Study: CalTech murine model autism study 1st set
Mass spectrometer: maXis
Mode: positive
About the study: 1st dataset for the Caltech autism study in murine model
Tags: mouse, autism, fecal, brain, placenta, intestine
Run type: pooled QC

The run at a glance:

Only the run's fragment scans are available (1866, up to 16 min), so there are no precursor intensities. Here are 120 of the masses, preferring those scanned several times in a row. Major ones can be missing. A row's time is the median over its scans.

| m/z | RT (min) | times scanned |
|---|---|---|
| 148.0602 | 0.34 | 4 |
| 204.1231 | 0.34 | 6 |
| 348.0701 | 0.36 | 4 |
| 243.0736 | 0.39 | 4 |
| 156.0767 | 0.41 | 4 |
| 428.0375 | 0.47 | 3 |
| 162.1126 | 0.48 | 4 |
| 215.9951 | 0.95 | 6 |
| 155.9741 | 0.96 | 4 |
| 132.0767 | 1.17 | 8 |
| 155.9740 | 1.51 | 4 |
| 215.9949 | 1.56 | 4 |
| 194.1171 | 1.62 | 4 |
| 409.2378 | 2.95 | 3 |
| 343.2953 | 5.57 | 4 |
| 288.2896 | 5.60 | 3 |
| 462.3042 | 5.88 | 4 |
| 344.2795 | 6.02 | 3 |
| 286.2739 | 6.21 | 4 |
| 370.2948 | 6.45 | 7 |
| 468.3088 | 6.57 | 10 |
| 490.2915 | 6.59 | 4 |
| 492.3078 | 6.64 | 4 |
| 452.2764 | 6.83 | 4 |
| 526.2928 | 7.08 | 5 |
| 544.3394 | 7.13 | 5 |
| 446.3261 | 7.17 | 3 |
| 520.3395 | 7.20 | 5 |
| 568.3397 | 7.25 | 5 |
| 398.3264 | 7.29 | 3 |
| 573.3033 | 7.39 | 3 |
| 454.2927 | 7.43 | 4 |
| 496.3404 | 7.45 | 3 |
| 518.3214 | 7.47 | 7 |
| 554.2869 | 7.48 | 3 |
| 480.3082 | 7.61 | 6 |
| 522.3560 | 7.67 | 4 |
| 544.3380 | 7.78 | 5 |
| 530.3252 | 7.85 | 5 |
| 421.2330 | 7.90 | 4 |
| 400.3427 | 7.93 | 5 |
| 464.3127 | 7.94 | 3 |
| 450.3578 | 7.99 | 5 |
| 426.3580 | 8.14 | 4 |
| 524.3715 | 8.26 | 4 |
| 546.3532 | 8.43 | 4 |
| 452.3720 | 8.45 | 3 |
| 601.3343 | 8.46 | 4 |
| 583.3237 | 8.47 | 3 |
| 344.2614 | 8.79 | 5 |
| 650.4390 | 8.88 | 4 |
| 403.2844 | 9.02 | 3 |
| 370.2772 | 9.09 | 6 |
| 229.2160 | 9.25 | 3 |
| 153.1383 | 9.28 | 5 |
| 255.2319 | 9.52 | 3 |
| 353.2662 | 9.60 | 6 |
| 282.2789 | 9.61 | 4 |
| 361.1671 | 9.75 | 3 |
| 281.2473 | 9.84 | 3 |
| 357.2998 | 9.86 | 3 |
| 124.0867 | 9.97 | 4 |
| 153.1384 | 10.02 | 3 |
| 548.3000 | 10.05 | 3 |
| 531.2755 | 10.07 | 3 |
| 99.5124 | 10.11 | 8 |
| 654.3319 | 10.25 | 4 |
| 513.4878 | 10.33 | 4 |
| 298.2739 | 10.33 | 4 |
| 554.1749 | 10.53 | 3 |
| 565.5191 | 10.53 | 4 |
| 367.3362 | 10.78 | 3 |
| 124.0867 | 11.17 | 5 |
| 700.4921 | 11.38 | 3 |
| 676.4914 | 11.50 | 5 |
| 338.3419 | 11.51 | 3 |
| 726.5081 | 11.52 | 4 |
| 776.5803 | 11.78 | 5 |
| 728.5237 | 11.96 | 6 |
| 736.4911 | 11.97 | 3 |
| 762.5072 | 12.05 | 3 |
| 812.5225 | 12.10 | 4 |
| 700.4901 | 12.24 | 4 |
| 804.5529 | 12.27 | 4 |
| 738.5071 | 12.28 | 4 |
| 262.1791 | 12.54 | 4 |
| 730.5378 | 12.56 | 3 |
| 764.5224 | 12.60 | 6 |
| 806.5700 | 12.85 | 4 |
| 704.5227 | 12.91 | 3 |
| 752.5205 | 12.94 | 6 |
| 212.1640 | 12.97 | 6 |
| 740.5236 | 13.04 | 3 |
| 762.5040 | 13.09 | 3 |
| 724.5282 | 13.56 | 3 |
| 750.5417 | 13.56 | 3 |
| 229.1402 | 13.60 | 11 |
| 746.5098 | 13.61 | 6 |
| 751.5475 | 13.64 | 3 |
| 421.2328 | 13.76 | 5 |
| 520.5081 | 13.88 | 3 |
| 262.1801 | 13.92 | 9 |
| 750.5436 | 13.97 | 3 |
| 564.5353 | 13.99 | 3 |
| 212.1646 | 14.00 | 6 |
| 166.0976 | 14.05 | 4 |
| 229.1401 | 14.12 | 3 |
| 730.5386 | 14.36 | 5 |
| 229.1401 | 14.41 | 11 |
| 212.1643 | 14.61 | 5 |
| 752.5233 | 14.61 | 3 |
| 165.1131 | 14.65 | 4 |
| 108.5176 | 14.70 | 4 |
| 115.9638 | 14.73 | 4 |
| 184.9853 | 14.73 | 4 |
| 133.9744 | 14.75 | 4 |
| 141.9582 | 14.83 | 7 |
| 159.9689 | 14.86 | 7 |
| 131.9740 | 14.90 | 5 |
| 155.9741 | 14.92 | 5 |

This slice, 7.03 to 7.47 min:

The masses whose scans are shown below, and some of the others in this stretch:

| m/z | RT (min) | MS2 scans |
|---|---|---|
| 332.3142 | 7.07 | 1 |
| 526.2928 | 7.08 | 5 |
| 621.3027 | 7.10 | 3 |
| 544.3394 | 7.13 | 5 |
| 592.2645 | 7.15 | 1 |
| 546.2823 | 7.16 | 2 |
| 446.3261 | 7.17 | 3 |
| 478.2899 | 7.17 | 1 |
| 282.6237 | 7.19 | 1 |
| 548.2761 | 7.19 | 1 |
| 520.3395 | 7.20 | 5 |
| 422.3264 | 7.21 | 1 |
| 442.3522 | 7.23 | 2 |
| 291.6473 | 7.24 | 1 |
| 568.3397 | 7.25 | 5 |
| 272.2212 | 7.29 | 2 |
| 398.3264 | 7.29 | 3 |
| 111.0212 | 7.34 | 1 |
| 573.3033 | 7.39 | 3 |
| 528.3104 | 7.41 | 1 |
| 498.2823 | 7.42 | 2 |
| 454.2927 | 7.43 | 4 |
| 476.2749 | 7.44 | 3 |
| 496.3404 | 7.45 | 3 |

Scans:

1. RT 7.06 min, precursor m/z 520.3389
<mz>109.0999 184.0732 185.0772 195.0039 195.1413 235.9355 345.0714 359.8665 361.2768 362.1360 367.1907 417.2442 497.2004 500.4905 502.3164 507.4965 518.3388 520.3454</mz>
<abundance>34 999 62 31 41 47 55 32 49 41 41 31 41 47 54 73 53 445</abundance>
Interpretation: Tentatively the lipid LPC 18:2 (C26H50NO7P, [M+H]+).
Fragment ions: 184.0732: C5H15NO4P+

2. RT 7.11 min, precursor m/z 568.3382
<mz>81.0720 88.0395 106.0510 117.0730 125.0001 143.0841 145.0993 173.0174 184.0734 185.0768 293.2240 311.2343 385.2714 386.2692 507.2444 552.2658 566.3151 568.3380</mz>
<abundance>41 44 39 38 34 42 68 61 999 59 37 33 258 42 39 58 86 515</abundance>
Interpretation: C30H51NO7P+; most likely C30H50NO7P as [M+H]+. No structure assigned.
Fragment ions: 568.3380: precursor; 184.0734: C5H15NO4P+; 88.0395: C3H6NO2+

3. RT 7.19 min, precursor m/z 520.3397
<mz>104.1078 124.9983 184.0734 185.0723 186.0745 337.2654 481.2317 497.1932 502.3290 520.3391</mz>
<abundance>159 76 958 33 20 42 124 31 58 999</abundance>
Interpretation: Fragments are those of a lysophosphatidylcholine. Mass fits LPC 18:2, C26H50NO7P, as [M+H]+.
Fragment ions: 520.3391: precursor; 502.3290: C26H49NO6P+ (loss of H2O); 184.0734: C5H15NO4P+; 104.1078: C5H14NO+

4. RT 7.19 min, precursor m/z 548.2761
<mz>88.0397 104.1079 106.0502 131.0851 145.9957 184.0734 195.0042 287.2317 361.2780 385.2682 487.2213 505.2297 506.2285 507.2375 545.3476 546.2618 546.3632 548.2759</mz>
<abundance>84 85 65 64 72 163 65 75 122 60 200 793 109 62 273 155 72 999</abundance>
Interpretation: Losses from the precursor: C3H6 to 506.2285. Formula: undetermined. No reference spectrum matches.

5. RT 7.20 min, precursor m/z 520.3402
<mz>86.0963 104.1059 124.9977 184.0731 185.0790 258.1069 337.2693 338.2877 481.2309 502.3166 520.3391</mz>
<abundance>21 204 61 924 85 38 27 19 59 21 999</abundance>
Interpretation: LPC 18:2, C26H50NO7P, [M+H]+; lysophosphatidylcholine by its class-specific fragments.
Fragment ions: 520.3391: precursor; 184.0731: C5H15NO4P+; 104.1059: C5H14NO+

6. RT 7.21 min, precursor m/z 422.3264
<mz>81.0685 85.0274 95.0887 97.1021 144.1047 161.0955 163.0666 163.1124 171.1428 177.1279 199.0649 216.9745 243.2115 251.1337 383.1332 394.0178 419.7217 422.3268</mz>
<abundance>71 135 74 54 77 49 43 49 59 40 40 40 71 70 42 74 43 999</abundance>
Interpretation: Ion formula probably C25H44NO4+.

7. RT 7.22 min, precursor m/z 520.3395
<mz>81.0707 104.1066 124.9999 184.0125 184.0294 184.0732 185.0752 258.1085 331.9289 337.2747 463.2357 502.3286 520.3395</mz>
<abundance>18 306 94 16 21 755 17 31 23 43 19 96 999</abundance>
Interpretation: LPC 18:2, C26H50NO7P, [M+H]+; lysophosphatidylcholine by its class-specific fragments. Double-bond position and branching are not determined.
Fragment ions: 520.3395: precursor; 502.3286: C26H49NO6P+ (loss of H2O); 337.2747: C21H37O3+; 258.1085: C8H21NO6P+; 184.0732: C5H15NO4P+; 124.9999: C2H6O4P+; 104.1066: C5H14NO+

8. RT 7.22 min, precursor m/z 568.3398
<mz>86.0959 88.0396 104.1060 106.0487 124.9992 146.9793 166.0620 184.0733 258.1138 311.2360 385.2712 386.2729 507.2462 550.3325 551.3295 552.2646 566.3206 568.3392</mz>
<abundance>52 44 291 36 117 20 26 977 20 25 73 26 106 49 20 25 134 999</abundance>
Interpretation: Likely the lipid LPC 22:6 (C30H50NO7P, [M+H]+).
Fragment ions: 568.3392: precursor; 550.3325: C30H49NO6P+ (loss of H2O); 184.0733: C5H15NO4P+; 124.9992: C2H6O4P+; 104.1060: C5H14NO+; 88.0396: C3H6NO2+; 86.0959: C5H12N+

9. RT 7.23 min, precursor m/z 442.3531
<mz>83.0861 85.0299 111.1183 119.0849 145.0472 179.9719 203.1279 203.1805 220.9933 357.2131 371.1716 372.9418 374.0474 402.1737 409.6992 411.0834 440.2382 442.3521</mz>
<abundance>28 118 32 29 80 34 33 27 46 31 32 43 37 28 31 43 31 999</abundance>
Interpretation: Formula: undetermined. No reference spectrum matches.

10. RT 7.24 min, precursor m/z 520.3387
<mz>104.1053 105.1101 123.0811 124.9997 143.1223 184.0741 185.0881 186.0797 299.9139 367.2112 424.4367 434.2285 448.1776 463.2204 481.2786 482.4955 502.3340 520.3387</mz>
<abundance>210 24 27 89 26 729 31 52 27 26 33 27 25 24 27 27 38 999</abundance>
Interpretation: Tentatively the lipid LPC 18:2 (C26H50NO7P, [M+H]+).
Fragment ions: 520.3387: precursor; 184.0741: C5H15NO4P+; 124.9997: C2H6O4P+

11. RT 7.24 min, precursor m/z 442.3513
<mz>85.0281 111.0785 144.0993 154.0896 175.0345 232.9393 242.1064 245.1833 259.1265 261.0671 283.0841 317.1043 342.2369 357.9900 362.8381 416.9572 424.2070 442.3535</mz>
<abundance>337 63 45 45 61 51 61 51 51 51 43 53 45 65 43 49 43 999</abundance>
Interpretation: Ion formula probably C25H48NO5+.

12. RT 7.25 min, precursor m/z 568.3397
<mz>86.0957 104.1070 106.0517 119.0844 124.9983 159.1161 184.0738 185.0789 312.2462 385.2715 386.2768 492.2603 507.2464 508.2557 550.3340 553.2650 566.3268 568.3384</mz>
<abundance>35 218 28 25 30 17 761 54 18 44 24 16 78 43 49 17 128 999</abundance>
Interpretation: lysophosphatidylcholine; LPC 22:6; C30H50NO7P; [M+H]+.
Fragment ions: 568.3384: precursor; 184.0738: C5H15NO4P+; 104.1070: C5H14NO+; 86.0957: C5H12N+

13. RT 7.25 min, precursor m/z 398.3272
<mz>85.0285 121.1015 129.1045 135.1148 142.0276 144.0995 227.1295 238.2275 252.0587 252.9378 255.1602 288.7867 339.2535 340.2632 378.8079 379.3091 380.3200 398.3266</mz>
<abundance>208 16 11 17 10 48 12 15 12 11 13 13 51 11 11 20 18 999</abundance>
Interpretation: The ion is C23H44NO4+.
Fragment ions: 398.3266: precursor; 339.2535: C20H35O4+ (loss of C3H9N); 255.1602: C14H23O4+; 121.1015: C9H13+; 85.0285: C4H5O2+

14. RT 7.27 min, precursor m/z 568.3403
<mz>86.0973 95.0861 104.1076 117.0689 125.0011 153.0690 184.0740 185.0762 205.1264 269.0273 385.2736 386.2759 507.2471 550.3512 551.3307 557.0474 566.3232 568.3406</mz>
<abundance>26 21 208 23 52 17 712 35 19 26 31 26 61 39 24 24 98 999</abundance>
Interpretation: lysophosphatidylcholine; LPC 22:6; C30H50NO7P; [M+H]+. Double-bond position and branching are not determined.
Fragment ions: 568.3406: precursor; 184.0740: C5H15NO4P+; 104.1076: C5H14NO+

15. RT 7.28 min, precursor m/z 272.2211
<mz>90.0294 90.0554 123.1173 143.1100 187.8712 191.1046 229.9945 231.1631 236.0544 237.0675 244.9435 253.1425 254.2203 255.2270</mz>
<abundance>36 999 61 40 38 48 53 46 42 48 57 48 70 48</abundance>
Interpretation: C15H30NO3+; most likely C15H29NO3 as [M+H]+. No structure assigned.
Fragment ions: 123.1173: C9H15+; 90.0554: C3H8NO2+
Ranked candidates for C15H29NO3 [M+H]+: N-Dodecanoyl-N-methylglycine, CCCCCCCCCCCC(=O)N(C)CC(=O)O, p=5%; 2-(dodecanoylamino)propanoic acid, CCCCCCCCCCCC(=O)NC(C)C(=O)O, p=5%; not listed, p=90%

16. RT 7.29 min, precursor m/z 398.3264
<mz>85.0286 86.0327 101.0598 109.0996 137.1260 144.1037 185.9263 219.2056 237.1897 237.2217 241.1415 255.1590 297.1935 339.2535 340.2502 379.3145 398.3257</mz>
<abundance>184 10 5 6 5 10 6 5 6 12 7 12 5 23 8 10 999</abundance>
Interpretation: C23H44NO4+; most likely C23H44NO4 as [M]+. No structure assigned. Likely class: Fatty Acyls.
Fragment ions: 398.3257: precursor; 340.2502: C19H34NO4+ (loss of C4H10); 339.2535: C20H35O4+ (loss of C3H9N); 255.1590: C14H23O4+; 237.2217: C16H29O+; 85.0286: C4H5O2+

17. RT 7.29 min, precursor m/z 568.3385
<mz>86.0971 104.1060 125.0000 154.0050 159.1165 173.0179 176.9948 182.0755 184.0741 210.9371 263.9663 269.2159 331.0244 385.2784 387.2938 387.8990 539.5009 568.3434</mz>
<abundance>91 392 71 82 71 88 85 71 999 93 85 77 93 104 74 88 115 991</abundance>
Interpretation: [M+H]+ of LPC 22:6, C30H50NO7P (rule-based lipid annotation). Double-bond position and branching are not determined.
Fragment ions: 568.3434: precursor; 385.2784: C28H35N+•; 184.0741: C5H15NO4P+; 176.9948: C5H6O5P+; 159.1165: C12H15+; 125.0000: C2H6O4P+; 104.1060: C5H14NO+; 86.0971: C5H12N+

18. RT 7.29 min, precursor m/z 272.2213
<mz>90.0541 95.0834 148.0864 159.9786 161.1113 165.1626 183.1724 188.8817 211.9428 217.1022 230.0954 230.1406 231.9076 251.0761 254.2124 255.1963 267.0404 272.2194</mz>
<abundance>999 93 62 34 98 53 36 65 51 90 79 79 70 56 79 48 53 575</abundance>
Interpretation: Tentative formulas, best first: C15H30NO3+, score 0.89. The first would be C15H29NO3 as [M+H]+. Under C15H30NO3+: fragment formulas: 255.1963 C15H27O3+, 254.2124 C15H28NO2+, 165.1626 C12H21+, 90.0541 C3H8NO2+. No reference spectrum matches.

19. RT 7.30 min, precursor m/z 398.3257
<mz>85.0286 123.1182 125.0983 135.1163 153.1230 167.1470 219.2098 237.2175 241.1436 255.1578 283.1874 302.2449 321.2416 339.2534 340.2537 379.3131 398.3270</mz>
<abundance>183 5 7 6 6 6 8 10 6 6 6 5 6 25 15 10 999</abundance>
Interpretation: C23H44NO4+; most likely C23H44NO4 as [M]+. No structure assigned.
Fragment ions: 398.3270: precursor; 339.2534: C20H35O4+ (loss of C3H9N); 219.2098: C16H27+; 85.0286: C4H5O2+

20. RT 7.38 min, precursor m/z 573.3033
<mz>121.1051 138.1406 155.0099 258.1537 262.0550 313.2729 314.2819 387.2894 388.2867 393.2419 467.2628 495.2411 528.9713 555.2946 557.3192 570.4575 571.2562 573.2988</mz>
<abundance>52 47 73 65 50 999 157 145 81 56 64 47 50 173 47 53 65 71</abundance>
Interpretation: Tentatively the lipid LPI 16:0 (C25H49O12P, [M+H]+).
Fragment ions: 573.2988: precursor; 555.2946: C25H48O11P+ (loss of H2O); 467.2628: C25H39O8+; 393.2419: C19H38O6P+; 313.2729: C19H37O3+; 155.0099: C3H8O5P+

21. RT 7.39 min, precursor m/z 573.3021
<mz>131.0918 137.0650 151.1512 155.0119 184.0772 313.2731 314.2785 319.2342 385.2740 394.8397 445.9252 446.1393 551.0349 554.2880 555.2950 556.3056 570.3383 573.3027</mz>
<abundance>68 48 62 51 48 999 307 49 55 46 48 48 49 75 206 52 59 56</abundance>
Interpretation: Likely the lipid LPI 16:0 (C25H49O12P, [M+H]+).
Fragment ions: 573.3027: precursor; 555.2950: C25H48O11P+ (loss of H2O); 385.2740: C18H42O6P+; 313.2731: C19H37O3+

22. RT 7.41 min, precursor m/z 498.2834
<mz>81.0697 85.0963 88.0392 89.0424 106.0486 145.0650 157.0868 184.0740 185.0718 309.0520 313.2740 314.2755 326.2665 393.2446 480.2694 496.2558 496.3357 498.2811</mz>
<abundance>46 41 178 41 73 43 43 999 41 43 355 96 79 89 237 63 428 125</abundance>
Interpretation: Tentatively the lipid LPS 16:0 (C22H44NO9P, [M+H]+).
Fragment ions: 498.2811: precursor; 480.2694: C22H43NO8P+ (loss of H2O); 326.2665: C19H36NO3+; 313.2740: C19H37O3+; 184.0740: C5H15NO4P+; 157.0868: C8H13O3+; 145.0650: C10H9O+; 88.0392: C3H6NO2+; 81.0697: C6H9+

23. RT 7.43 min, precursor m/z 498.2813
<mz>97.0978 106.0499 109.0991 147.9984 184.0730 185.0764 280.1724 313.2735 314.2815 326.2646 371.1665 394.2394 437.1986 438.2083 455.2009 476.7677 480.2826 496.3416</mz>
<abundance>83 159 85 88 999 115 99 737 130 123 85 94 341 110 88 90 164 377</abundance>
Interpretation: Tentatively the lipid LPS 16:0 (C22H44NO9P, [M+H]+).
Fragment ions: 313.2735: C19H37O3+; 184.0730: C5H15NO4P+; 106.0499: C3H8NO3+

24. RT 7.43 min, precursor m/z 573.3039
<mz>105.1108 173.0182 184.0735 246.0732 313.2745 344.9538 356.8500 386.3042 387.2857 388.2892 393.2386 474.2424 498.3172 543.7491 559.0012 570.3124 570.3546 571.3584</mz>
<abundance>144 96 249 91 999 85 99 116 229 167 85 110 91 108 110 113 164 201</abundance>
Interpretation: Tentatively the lipid LPI 16:0 (C25H49O12P, [M+H]+).
Fragment ions: 393.2386: C19H38O6P+; 313.2745: C19H37O3+

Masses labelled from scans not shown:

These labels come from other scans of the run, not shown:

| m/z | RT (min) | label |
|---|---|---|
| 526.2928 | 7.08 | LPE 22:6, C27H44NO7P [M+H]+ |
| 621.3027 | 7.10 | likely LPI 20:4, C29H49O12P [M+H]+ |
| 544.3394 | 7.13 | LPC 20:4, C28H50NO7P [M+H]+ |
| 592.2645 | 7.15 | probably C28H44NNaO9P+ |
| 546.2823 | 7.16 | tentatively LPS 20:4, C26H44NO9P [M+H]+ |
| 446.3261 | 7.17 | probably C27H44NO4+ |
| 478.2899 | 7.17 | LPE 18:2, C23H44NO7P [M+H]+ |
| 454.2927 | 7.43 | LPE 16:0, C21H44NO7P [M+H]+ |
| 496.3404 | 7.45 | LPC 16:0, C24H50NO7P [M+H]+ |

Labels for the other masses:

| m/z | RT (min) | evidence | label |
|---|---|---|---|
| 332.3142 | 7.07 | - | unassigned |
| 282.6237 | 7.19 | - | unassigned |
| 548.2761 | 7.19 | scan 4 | unassigned |
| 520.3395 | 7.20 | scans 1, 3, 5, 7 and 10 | LPC 18:2, C26H50NO7P [M+H]+ |
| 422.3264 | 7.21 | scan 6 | tentatively C25H44NO4+ |
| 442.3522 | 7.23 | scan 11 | tentatively C25H48NO5+ |
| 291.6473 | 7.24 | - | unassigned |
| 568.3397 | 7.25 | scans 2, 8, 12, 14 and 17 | likely LPC 22:6, C30H50NO7P [M+H]+ |
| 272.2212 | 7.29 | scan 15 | probably C15H29NO3 [M+H]+ |
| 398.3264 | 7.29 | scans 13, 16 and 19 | probably C23H44NO4 [M]+ |
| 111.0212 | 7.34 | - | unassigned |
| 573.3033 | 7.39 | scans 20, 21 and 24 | likely LPI 16:0, C25H49O12P [M+H]+ |
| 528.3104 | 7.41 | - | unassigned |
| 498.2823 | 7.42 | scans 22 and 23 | tentatively LPS 16:0, C22H44NO9P [M+H]+ |
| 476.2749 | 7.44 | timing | probably [M+Na]+ of the molecule that gives 454.2927 (LPE 16:0) |

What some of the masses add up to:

- At 7.43 min, 2 masses probably come from one molecule, LPE 16:0 (C21H44NO7P): 454.2927 [M+H]+ and 476.2749 [M+Na]+.